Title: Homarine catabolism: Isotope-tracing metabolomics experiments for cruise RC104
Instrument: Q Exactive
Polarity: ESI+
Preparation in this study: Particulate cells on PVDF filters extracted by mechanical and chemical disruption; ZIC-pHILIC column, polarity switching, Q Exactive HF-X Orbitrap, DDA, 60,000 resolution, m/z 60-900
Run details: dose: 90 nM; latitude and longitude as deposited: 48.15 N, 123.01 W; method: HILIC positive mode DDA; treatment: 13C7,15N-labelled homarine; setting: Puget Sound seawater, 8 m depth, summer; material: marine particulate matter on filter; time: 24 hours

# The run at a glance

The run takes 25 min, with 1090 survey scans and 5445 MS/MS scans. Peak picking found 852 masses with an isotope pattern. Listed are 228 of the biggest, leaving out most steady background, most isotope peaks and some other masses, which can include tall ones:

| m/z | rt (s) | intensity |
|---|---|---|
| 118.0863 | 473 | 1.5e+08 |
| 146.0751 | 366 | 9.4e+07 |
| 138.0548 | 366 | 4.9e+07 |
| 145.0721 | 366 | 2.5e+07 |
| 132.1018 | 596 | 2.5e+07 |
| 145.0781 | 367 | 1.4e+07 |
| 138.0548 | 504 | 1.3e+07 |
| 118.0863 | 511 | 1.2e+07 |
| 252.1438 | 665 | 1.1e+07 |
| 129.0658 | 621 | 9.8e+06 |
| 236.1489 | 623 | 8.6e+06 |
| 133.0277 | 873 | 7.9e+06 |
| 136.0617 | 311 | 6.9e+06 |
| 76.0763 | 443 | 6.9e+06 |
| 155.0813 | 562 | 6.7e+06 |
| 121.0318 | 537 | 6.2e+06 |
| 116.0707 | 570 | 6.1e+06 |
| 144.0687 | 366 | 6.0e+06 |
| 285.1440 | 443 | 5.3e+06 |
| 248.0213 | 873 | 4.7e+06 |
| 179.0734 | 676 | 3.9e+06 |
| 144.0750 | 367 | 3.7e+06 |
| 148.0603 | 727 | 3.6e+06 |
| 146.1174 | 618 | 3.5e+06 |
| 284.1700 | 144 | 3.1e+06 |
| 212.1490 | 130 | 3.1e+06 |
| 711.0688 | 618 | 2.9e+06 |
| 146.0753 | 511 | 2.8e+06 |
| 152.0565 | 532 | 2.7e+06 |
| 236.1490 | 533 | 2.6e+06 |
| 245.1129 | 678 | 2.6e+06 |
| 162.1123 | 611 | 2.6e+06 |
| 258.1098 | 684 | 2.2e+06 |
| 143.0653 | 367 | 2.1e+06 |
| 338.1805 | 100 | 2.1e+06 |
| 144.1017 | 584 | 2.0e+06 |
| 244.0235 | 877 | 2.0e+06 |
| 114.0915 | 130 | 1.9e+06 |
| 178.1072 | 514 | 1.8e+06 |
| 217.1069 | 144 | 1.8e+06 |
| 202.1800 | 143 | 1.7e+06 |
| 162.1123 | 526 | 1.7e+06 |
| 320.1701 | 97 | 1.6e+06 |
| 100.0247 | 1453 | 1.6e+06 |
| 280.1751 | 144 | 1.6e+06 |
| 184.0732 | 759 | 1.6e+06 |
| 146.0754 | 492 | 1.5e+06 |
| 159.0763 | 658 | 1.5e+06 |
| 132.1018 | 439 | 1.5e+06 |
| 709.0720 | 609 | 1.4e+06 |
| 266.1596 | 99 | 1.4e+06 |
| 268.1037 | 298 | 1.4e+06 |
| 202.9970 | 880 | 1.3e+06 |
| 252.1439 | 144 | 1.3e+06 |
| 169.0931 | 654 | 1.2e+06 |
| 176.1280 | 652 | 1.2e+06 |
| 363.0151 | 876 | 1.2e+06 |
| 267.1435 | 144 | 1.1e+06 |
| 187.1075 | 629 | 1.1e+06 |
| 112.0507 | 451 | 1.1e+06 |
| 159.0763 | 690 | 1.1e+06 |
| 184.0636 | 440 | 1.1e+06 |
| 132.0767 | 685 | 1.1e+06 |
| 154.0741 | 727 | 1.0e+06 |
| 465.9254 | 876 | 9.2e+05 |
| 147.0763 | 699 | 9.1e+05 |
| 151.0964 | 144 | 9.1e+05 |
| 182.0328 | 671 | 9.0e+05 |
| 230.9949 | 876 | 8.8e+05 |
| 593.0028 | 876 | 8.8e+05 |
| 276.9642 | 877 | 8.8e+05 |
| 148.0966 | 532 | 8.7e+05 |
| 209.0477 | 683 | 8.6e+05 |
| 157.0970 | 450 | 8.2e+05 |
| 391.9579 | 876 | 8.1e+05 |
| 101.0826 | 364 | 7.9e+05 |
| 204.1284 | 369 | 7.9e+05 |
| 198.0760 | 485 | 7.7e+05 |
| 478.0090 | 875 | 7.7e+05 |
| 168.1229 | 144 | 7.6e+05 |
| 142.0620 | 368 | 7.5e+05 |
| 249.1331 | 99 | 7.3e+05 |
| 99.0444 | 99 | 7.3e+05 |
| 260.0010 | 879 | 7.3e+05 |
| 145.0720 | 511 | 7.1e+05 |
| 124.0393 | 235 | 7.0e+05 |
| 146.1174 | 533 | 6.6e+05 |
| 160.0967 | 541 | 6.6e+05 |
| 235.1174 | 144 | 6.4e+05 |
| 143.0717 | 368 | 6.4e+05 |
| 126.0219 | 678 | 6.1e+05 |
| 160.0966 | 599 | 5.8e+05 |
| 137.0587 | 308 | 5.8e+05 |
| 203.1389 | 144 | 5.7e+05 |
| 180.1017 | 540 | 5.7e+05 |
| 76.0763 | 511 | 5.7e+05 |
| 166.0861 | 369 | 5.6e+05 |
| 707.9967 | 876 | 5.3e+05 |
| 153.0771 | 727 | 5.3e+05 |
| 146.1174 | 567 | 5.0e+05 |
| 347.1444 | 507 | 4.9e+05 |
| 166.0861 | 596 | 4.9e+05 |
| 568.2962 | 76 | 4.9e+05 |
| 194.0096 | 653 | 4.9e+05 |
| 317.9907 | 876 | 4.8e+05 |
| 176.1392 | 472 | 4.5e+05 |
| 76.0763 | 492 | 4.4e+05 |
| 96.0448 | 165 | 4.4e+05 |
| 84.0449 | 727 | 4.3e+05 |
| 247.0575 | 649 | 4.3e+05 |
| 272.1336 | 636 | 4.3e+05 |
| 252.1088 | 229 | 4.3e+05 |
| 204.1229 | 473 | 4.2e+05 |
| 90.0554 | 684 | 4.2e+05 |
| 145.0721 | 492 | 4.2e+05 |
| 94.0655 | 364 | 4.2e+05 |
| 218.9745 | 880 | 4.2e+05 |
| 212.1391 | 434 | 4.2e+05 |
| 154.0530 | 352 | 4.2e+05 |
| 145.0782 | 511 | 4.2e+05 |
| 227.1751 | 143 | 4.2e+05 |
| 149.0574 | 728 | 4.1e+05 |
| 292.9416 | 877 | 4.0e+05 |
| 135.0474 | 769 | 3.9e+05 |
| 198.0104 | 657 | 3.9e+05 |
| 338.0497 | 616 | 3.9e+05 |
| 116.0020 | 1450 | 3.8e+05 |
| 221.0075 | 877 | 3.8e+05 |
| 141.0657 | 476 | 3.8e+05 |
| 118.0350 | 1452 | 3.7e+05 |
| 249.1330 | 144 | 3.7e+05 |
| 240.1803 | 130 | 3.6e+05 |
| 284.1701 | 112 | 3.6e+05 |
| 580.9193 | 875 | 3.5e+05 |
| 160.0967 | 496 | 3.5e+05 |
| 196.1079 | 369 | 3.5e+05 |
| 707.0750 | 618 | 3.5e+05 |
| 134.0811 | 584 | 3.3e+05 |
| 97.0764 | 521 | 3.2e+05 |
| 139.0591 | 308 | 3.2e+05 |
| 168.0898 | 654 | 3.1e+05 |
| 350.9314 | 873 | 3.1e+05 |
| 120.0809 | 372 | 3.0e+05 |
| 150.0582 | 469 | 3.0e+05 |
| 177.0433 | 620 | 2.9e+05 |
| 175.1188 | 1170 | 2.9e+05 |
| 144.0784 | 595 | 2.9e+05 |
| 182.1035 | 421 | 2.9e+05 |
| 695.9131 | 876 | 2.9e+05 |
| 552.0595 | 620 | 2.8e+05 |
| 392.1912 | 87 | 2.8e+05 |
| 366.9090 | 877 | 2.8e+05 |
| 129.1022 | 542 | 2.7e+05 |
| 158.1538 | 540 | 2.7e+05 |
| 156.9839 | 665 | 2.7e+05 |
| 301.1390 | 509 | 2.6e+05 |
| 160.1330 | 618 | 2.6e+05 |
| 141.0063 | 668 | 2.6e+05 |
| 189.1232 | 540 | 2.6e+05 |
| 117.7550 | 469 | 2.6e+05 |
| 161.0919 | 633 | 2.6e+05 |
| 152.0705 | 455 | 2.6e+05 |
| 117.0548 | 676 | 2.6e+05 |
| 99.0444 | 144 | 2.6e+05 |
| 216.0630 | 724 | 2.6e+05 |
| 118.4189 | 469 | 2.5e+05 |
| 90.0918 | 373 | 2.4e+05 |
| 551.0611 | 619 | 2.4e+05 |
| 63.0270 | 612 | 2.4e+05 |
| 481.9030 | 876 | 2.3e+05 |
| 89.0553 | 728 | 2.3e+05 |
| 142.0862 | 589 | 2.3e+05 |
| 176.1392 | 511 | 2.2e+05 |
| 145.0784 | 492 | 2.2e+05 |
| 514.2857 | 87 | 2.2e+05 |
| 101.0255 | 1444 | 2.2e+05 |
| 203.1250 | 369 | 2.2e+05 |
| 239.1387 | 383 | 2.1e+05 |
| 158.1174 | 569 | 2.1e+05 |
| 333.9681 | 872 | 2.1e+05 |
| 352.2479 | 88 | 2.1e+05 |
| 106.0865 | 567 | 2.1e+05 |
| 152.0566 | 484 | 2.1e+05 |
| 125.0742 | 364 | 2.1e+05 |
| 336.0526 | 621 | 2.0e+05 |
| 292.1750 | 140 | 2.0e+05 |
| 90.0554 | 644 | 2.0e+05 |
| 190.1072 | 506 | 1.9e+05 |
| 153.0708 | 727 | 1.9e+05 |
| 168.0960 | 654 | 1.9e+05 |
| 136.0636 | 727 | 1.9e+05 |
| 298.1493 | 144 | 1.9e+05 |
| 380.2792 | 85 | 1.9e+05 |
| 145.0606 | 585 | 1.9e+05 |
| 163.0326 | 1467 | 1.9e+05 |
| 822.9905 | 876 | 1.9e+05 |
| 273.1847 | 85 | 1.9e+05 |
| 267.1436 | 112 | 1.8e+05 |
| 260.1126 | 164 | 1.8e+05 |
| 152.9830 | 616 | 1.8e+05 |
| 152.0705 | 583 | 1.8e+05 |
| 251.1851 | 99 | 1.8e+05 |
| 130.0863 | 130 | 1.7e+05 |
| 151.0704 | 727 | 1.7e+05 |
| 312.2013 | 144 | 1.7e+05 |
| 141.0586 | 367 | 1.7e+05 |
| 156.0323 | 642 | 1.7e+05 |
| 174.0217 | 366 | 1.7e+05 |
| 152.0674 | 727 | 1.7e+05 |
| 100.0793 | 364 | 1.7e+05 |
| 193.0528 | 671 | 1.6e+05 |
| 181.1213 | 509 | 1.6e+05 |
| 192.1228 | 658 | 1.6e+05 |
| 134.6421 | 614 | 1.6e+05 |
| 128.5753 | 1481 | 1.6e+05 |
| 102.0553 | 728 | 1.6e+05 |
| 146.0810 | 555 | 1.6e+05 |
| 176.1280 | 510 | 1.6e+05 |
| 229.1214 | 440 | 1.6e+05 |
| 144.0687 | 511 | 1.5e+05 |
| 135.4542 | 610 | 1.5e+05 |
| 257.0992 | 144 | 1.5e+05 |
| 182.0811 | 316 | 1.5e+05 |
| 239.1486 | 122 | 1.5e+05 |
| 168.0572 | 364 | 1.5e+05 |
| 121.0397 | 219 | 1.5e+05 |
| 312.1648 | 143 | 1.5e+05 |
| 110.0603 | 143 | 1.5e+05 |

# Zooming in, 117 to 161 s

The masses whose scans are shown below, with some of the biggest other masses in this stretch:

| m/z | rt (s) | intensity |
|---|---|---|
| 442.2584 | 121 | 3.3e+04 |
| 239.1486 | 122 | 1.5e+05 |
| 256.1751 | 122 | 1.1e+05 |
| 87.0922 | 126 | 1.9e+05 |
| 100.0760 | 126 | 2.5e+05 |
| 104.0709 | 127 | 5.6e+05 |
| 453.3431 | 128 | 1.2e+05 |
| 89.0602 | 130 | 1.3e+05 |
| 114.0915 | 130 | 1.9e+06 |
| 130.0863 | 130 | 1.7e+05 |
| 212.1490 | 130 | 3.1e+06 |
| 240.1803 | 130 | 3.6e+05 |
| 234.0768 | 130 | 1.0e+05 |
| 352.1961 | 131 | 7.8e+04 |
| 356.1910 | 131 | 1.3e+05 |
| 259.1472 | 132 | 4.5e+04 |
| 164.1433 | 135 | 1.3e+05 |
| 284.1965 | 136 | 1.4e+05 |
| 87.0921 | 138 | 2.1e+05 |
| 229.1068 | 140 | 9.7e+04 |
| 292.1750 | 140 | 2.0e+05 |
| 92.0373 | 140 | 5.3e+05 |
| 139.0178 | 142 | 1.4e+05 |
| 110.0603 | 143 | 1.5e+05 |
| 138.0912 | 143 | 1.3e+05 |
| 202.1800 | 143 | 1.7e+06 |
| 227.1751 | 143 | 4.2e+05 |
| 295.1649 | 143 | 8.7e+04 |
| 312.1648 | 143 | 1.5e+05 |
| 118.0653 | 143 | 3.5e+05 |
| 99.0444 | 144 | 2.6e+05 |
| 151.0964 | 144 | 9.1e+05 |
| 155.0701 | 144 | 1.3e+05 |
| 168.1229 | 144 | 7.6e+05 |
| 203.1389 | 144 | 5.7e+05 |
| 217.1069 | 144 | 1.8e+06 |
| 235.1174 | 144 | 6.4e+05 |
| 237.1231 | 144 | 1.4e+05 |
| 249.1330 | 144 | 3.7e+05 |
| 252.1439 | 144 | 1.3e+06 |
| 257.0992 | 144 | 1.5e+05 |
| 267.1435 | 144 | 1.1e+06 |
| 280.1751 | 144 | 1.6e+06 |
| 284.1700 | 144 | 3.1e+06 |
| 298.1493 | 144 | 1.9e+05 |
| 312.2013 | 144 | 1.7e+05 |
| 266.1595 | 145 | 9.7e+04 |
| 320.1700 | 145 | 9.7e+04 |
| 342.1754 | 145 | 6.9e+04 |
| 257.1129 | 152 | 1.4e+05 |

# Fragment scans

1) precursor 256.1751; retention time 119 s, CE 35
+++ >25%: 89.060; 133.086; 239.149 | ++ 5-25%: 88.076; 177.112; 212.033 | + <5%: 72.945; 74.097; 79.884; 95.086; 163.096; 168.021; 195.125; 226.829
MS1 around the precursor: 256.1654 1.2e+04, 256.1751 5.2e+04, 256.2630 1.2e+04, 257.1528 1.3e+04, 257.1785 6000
[M+NH4]+ of C10H22O6, probably pentaethylene glycol, OCCOCCOCCOCCOCCO. Likely class: Organooxygen compounds.
Peak assignments: 89.060 C4H9O2+; 95.086 C7H11+; 133.086 C6H13O3+; 177.112 C8H17O4+; 239.149 C10H23O6+
Possible structures for C10H22O6 [M+NH4]+ (probability): pentaethylene glycol, OCCOCCOCCOCCOCCO 0.89; none of these 0.11

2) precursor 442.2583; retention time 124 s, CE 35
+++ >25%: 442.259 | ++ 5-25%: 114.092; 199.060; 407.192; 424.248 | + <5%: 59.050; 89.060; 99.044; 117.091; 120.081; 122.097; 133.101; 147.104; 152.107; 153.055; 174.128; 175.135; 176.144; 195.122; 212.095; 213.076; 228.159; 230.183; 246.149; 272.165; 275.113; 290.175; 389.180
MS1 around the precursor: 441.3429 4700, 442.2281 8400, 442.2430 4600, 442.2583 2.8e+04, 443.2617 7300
Tentative composition C26H36NO5+.
Peak assignments: 59.050 C3H7O+; 99.044 C5H7O2+; 114.092 C6H12NO+; 117.091 C6H13O2+; 120.081 C8H10N+; 122.097 C8H12N+; 133.101 C10H13+; 152.107 C9H14NO+; 153.055 C8H9O3+; 174.128 C12H16N+; 175.135 C12H17N+•; 176.144 C12H18N+; 195.122 C8H19O5+; 199.060 C9H11O5+; 213.076 C10H13O5+; 246.149 C15H20NO2+; 272.165 C17H22NO2+; 290.175 C17H24NO3+; 424.248 C26H34NO4+; 442.259 precursor

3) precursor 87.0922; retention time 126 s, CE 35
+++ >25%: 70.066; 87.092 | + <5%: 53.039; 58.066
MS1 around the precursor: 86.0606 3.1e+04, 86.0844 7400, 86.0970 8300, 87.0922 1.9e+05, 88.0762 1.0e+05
C4H11N2+; most likely C4H10N2 as [M+H]+. No structure assigned.
Peak assignments: 70.066 C4H8N+; 87.092 precursor
Possible structures for C4H10N2 [M+H]+ (probability): 2-methylprop-1-ene-1,1-diamine, CC(C)=C(N)N 0.11; 1-imino-2-methylpropan-2-amine, CC(C)(N)C=N 0.04; but-3-ene-1,1-diamine, C=CCC(N)N 0.04; 2-(methylideneamino)propan-2-amine, C=NC(C)(C)N 0.04; pyrrolidin-3-amine, NC1CCNC1 0.03; none of these 0.74

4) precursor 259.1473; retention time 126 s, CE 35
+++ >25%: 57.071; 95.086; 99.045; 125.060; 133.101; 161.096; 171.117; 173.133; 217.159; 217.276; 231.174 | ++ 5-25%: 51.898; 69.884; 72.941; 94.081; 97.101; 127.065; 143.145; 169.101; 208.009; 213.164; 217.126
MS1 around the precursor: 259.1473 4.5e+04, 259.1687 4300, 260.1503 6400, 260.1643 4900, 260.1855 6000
Fragments with one fitting formula: 171.117 C13H15+, 169.101 C13H13+, 133.101 C10H13+, 125.060 C7H9O2+, 99.045 C5H7O2+, 97.101 C7H13+, 95.086 C7H11+.

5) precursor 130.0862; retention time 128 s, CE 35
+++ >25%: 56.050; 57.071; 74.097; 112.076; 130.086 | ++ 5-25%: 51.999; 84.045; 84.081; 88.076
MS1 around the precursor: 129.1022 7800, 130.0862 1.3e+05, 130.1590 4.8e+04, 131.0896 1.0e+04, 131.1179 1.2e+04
C6H12NO2+; most likely C6H11NO2 as [M+H]+. No structure assigned.
Peak assignments: 56.050 C3H6N+; 57.071 C4H9+; 74.097 C4H12N+; 84.045 C4H6NO+; 84.081 C5H10N+; 88.076 C4H10NO+; 112.076 C6H10NO+; 130.086 precursor
Possible structures for C6H11NO2 [M+H]+ (probability): 2-iminohexanoic acid, CCCCC(=N)C(=O)O 0.07; 2-imino-3-methylpentanoic acid, CCC(C)C(=N)C(=O)O 0.07; N-(2-methylpropyl)-2-oxoacetamide, CC(C)CNC(=O)C=O 0.06; none of these 0.80

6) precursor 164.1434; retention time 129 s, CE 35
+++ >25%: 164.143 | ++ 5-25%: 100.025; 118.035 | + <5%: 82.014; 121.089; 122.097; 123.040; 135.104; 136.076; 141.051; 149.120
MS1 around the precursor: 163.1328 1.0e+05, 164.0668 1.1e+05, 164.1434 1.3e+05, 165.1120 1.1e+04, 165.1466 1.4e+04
Tentative composition C11H18N+. The call may need more than this one scan.

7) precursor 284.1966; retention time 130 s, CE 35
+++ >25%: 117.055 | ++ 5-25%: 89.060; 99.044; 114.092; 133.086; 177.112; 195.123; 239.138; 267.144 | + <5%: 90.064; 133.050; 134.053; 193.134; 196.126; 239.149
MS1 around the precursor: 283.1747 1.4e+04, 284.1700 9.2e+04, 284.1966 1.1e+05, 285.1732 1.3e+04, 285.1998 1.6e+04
Tentative composition C14H26N3O3+. This scan alone may not settle the call.
Peak assignments: 99.044 C5H7O2+; 114.092 C6H12NO+; 117.055 C5H9O3+

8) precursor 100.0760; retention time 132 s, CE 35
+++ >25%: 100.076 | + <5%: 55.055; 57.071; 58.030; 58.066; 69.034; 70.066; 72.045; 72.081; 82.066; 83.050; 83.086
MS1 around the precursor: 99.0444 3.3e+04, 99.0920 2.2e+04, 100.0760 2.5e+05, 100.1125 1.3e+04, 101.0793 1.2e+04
C5H10NO+; most likely C5H9NO as [M+H]+. No structure assigned.
Peak assignments: 55.055 C4H7+; 57.071 C4H9+; 58.030 C2H4NO+; 58.066 C3H8N+; 69.034 C4H5O+; 70.066 C4H8N+; 72.045 C3H6NO+; 72.081 C4H10N+; 82.066 C5H8N+; 83.050 C5H7O+; 100.076 precursor
Possible structures for C5H9NO [M+H]+ (probability): Butyl isocyanate, CCCCN=C=O 0.16; 4-ethylazetidin-2-one, CCC1CC(=O)N1 0.07; none of these 0.77

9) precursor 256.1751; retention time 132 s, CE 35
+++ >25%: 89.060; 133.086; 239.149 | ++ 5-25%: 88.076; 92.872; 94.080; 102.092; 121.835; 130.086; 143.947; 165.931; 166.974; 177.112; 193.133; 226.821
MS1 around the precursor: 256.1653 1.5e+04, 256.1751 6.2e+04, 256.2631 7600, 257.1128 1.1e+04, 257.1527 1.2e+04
[M+NH4]+ of C10H22O6, probably pentaethylene glycol, OCCOCCOCCOCCOCCO. Likely class: Organooxygen compounds.
Peak assignments: 89.060 C4H9O2+; 133.086 C6H13O3+; 177.112 C8H17O4+; 239.149 C10H23O6+
Possible structures for C10H22O6 [M+NH4]+ (probability): pentaethylene glycol, OCCOCCOCCOCCOCCO 0.88; none of these 0.12

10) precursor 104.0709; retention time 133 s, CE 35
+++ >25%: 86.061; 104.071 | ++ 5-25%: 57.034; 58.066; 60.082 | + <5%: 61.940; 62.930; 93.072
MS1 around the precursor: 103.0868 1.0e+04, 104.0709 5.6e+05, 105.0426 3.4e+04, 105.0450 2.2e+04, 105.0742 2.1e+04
[M+H]+ of C4H9NO2, probably 3-aminoisobutanoic acid, CC(CN)C(=O)O.
Peak assignments: 57.034 C3H5O+; 58.066 C3H8N+; 60.082 C3H10N+; 86.061 C4H8NO+; 104.071 precursor
Possible structures for C4H9NO2 [M+H]+ (probability): 3-aminoisobutanoic acid, CC(CN)C(=O)O 0.80; none of these 0.20

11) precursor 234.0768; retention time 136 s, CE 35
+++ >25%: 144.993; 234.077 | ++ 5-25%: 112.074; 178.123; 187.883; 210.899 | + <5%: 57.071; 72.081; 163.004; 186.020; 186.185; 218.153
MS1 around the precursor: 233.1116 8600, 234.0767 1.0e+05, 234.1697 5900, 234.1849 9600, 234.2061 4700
[M+Na]+ of C7H17NO4S; best candidate, uncertain: C[N+](C)(CCO)CCCS(=O)(=O)[O-]. Likely class: Organic sulfonic acids and derivatives.
Peak assignments: 112.074 C4H11NNaO+; 144.993 C3H6NaO3S+; 234.077 precursor
Possible structures for C7H17NO4S [M+Na]+ (probability): C[N+](C)(CCO)CCCS(=O)(=O)[O-] 0.54; none of these 0.46

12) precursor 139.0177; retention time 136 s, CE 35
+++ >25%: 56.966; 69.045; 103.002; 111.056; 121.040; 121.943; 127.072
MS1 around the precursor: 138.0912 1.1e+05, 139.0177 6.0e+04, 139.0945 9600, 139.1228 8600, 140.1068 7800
Likely calcium adduct ion: CaC4H7N2O+. This scan alone may not settle the call.

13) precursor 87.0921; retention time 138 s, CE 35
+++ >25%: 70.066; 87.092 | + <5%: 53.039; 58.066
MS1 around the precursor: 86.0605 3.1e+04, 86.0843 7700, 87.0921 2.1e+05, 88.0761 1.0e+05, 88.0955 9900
C4H11N2+; most likely C4H10N2 as [M+H]+. No structure assigned.
Peak assignments: 70.066 C4H8N+; 87.092 precursor
Possible structures for C4H10N2 [M+H]+ (probability): 2-methylprop-1-ene-1,1-diamine, CC(C)=C(N)N 0.11; 1-imino-2-methylpropan-2-amine, CC(C)(N)C=N 0.04; but-3-ene-1,1-diamine, C=CCC(N)N 0.04; 2-(methylideneamino)propan-2-amine, C=NC(C)(C)N 0.04; pyrrolidin-3-amine, NC1CCNC1 0.03; none of these 0.74

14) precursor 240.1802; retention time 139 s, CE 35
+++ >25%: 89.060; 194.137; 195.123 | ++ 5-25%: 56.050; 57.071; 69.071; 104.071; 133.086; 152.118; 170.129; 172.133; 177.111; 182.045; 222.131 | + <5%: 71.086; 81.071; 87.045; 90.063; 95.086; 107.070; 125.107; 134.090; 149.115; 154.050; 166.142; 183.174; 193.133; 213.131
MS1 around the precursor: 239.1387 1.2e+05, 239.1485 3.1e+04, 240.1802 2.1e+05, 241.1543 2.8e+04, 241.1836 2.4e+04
[M+NH4]+ of C10H22O5, probably 3,6,9,12-Tetraoxatetradecan-1-ol, CCOCCOCCOCCOCCO. Likely class: Organooxygen compounds. This scan alone may not settle the call.
Peak assignments: 57.071 C4H9+; 69.071 C5H9+; 89.060 C4H9O2+; 172.133 C9H18NO2+; 195.123 C8H19O5+
Possible structures for C10H22O5 [M+NH4]+ (probability): 3,6,9,12-Tetraoxatetradecan-1-ol, CCOCCOCCOCCOCCO 0.72; none of these 0.28

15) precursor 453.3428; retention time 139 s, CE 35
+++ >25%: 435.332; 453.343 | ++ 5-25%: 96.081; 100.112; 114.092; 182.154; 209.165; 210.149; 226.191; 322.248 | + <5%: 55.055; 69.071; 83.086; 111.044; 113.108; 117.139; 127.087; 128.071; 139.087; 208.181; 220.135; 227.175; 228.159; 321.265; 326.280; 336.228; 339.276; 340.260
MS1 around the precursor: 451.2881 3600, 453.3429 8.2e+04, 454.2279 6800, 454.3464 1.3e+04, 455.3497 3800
The ion is C24H45N4O4+. Likely class: Lactams.
Peak assignments: 55.055 C4H7+; 69.071 C5H9+; 83.086 C6H11+; 96.081 C6H10N+; 100.112 C6H14N+; 111.044 C6H7O2+; 113.108 C6H13N2+; 114.092 C6H12NO+; 128.071 C6H10NO2+; 139.087 C7H11N2O+; 182.154 C11H20NO+; 209.165 C12H21N2O+; 210.149 C12H20NO2+; 226.191 C12H24N3O+; 227.175 C12H23N2O2+; 228.159 C12H22NO3+; 326.280 C18H36N3O2+; 336.228 C18H30N3O3+; 340.260 C18H34N3O3+; 453.343 precursor

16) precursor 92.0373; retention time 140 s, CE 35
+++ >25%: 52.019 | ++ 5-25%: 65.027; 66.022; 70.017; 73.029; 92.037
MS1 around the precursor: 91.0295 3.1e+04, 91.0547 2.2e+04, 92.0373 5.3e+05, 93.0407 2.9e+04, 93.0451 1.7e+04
Losses from the precursor: HCN to 65.027.

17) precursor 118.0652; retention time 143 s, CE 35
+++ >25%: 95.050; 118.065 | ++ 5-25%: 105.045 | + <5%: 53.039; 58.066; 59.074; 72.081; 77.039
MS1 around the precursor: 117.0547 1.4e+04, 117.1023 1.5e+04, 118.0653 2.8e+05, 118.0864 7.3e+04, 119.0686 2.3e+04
Tentative composition C8H8N+.

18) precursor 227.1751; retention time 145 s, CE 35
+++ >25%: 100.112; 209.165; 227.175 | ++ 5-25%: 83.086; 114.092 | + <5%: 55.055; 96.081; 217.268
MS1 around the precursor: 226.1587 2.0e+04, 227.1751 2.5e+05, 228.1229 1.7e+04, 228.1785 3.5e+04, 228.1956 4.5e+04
The ion is C12H23N2O2+.
Peak assignments: 83.086 C6H11+; 96.081 C6H10N+; 100.112 C6H14N+; 114.092 C6H12NO+; 209.165 C12H21N2O+; 227.175 precursor

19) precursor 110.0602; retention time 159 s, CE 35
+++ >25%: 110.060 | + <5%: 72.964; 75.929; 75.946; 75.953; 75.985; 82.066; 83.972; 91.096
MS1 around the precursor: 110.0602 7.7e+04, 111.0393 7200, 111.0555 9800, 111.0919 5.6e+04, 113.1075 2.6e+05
The ion is C6H8NO+. This scan alone may not settle the call.

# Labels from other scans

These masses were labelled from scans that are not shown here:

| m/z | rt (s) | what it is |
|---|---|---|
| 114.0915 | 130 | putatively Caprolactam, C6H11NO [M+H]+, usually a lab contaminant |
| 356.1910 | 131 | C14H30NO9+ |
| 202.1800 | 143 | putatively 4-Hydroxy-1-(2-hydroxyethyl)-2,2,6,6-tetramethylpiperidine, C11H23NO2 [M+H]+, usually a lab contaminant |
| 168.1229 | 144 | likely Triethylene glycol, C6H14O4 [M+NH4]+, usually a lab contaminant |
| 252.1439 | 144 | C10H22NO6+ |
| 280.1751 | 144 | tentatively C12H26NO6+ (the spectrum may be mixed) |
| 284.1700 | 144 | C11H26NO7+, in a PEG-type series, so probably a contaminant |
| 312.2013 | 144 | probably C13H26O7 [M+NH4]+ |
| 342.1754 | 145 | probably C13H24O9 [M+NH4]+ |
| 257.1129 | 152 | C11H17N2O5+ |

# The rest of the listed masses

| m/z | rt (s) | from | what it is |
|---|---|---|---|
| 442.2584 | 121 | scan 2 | tentatively C26H36NO5+ |
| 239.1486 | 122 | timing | probably [M+H]+ of the molecule that gives 256.1751 (likely pentaethylene glycol), usually a lab contaminant |
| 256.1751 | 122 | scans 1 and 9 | likely pentaethylene glycol, C10H22O6 [M+NH4]+, usually a lab contaminant |
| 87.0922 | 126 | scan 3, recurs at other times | probably C4H10N2 [M+H]+ (perhaps background, or a peak's tail) |
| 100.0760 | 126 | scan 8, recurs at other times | probably C5H9NO [M+H]+ (perhaps background, or a peak's tail) |
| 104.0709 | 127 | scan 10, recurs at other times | likely 3-aminoisobutanoic acid, C4H9NO2 [M+H]+ (perhaps background, or a peak's tail) |
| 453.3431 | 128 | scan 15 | C24H45N4O4+ |
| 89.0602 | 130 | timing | probably an in-source fragment of the molecule that gives 240.1803 (likely 3,6,9,12-Tetraoxatetradecan-1-ol), usually a lab contaminant |
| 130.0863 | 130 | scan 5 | probably C6H11NO2 [M+H]+ |
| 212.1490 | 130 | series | probably a PEG-type polymer or detergent, in a series 44.026 Da apart in neutral mass |
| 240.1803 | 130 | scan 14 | likely 3,6,9,12-Tetraoxatetradecan-1-ol, C10H22O5 [M+NH4]+, usually a lab contaminant |
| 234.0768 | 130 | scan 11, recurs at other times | tentatively C[N+](C)(CCO)CCCS(=O)(=O)[O-], C7H17NO4S [M+Na]+, usually a lab contaminant (perhaps background, or a peak's tail) |
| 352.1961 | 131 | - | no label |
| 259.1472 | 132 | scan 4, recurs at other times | no label (perhaps background, or a peak's tail) |
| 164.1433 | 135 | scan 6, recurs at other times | tentatively C11H18N+ (perhaps background, or a peak's tail) |
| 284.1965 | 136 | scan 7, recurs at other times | tentatively C14H26N3O3+ (perhaps background, or a peak's tail) |
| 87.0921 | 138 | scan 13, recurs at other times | probably C4H10N2 [M+H]+ (perhaps background, or a peak's tail) |
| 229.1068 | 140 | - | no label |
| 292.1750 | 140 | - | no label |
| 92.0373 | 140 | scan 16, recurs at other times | no label (perhaps background, or a peak's tail) |
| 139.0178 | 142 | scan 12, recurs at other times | probably a calcium adduct ion (perhaps background, or a peak's tail) |
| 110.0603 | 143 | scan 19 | probably C6H8NO+ |
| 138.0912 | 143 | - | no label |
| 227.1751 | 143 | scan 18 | C12H23N2O2+ |
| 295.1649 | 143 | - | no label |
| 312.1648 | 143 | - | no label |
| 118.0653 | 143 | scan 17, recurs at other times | tentatively C8H8N+ (perhaps background, or a peak's tail) |
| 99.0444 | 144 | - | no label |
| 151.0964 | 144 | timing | probably [M+H]+ of the molecule that gives 168.1229 (likely Triethylene glycol), usually a lab contaminant |
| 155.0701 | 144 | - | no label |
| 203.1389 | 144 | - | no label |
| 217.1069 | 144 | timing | probably [M+H-H2O]+ of the molecule that gives 252.1439 (C10H18O6) |
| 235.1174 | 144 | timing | probably [M+H]+ of the molecule that gives 252.1439 (C10H18O6) |
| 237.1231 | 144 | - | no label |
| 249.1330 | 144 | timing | probably [M+H-H2O]+ of the molecule that gives 284.1700 (C11H22O7), in a PEG-type series, so probably a contaminant |
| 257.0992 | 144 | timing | probably [M+Na]+ of the molecule that gives 252.1439 (C10H18O6) |
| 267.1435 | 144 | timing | probably [M+H]+ of the molecule that gives 284.1700 (C11H22O7), in a PEG-type series, so probably a contaminant |
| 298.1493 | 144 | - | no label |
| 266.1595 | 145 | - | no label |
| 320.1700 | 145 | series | probably a PEG-type polymer or detergent, in a series 44.026 Da apart in neutral mass |

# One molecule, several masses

- At 122 s, 2 masses probably come from one molecule, likely pentaethylene glycol (C10H22O6), usually a lab contaminant: 256.1751 [M+NH4]+ and 239.1486 [M+H]+.
- At 130 s, 2 masses probably come from one molecule, likely 3,6,9,12-Tetraoxatetradecan-1-ol (C10H22O5), usually a lab contaminant: 240.1803 [M+NH4]+ and 89.0602 fragment.
- At 144 s, 2 masses probably come from one molecule, likely Triethylene glycol (C6H14O4), usually a lab contaminant: 168.1229 [M+NH4]+ and 151.0964 [M+H]+.
- At 144 s, 3 masses probably come from one molecule, C11H22O7, in a PEG-type series, so probably a contaminant: 284.1700 [M+NH4]+, 267.1435 [M+H]+ and 249.1330 [M+H-H2O]+.
- At 144 s, 4 masses probably come from one molecule, C10H18O6: 252.1439 [M+NH4]+, 235.1174 [M+H]+, 257.0992 [M+Na]+ and 217.1069 [M+H-H2O]+.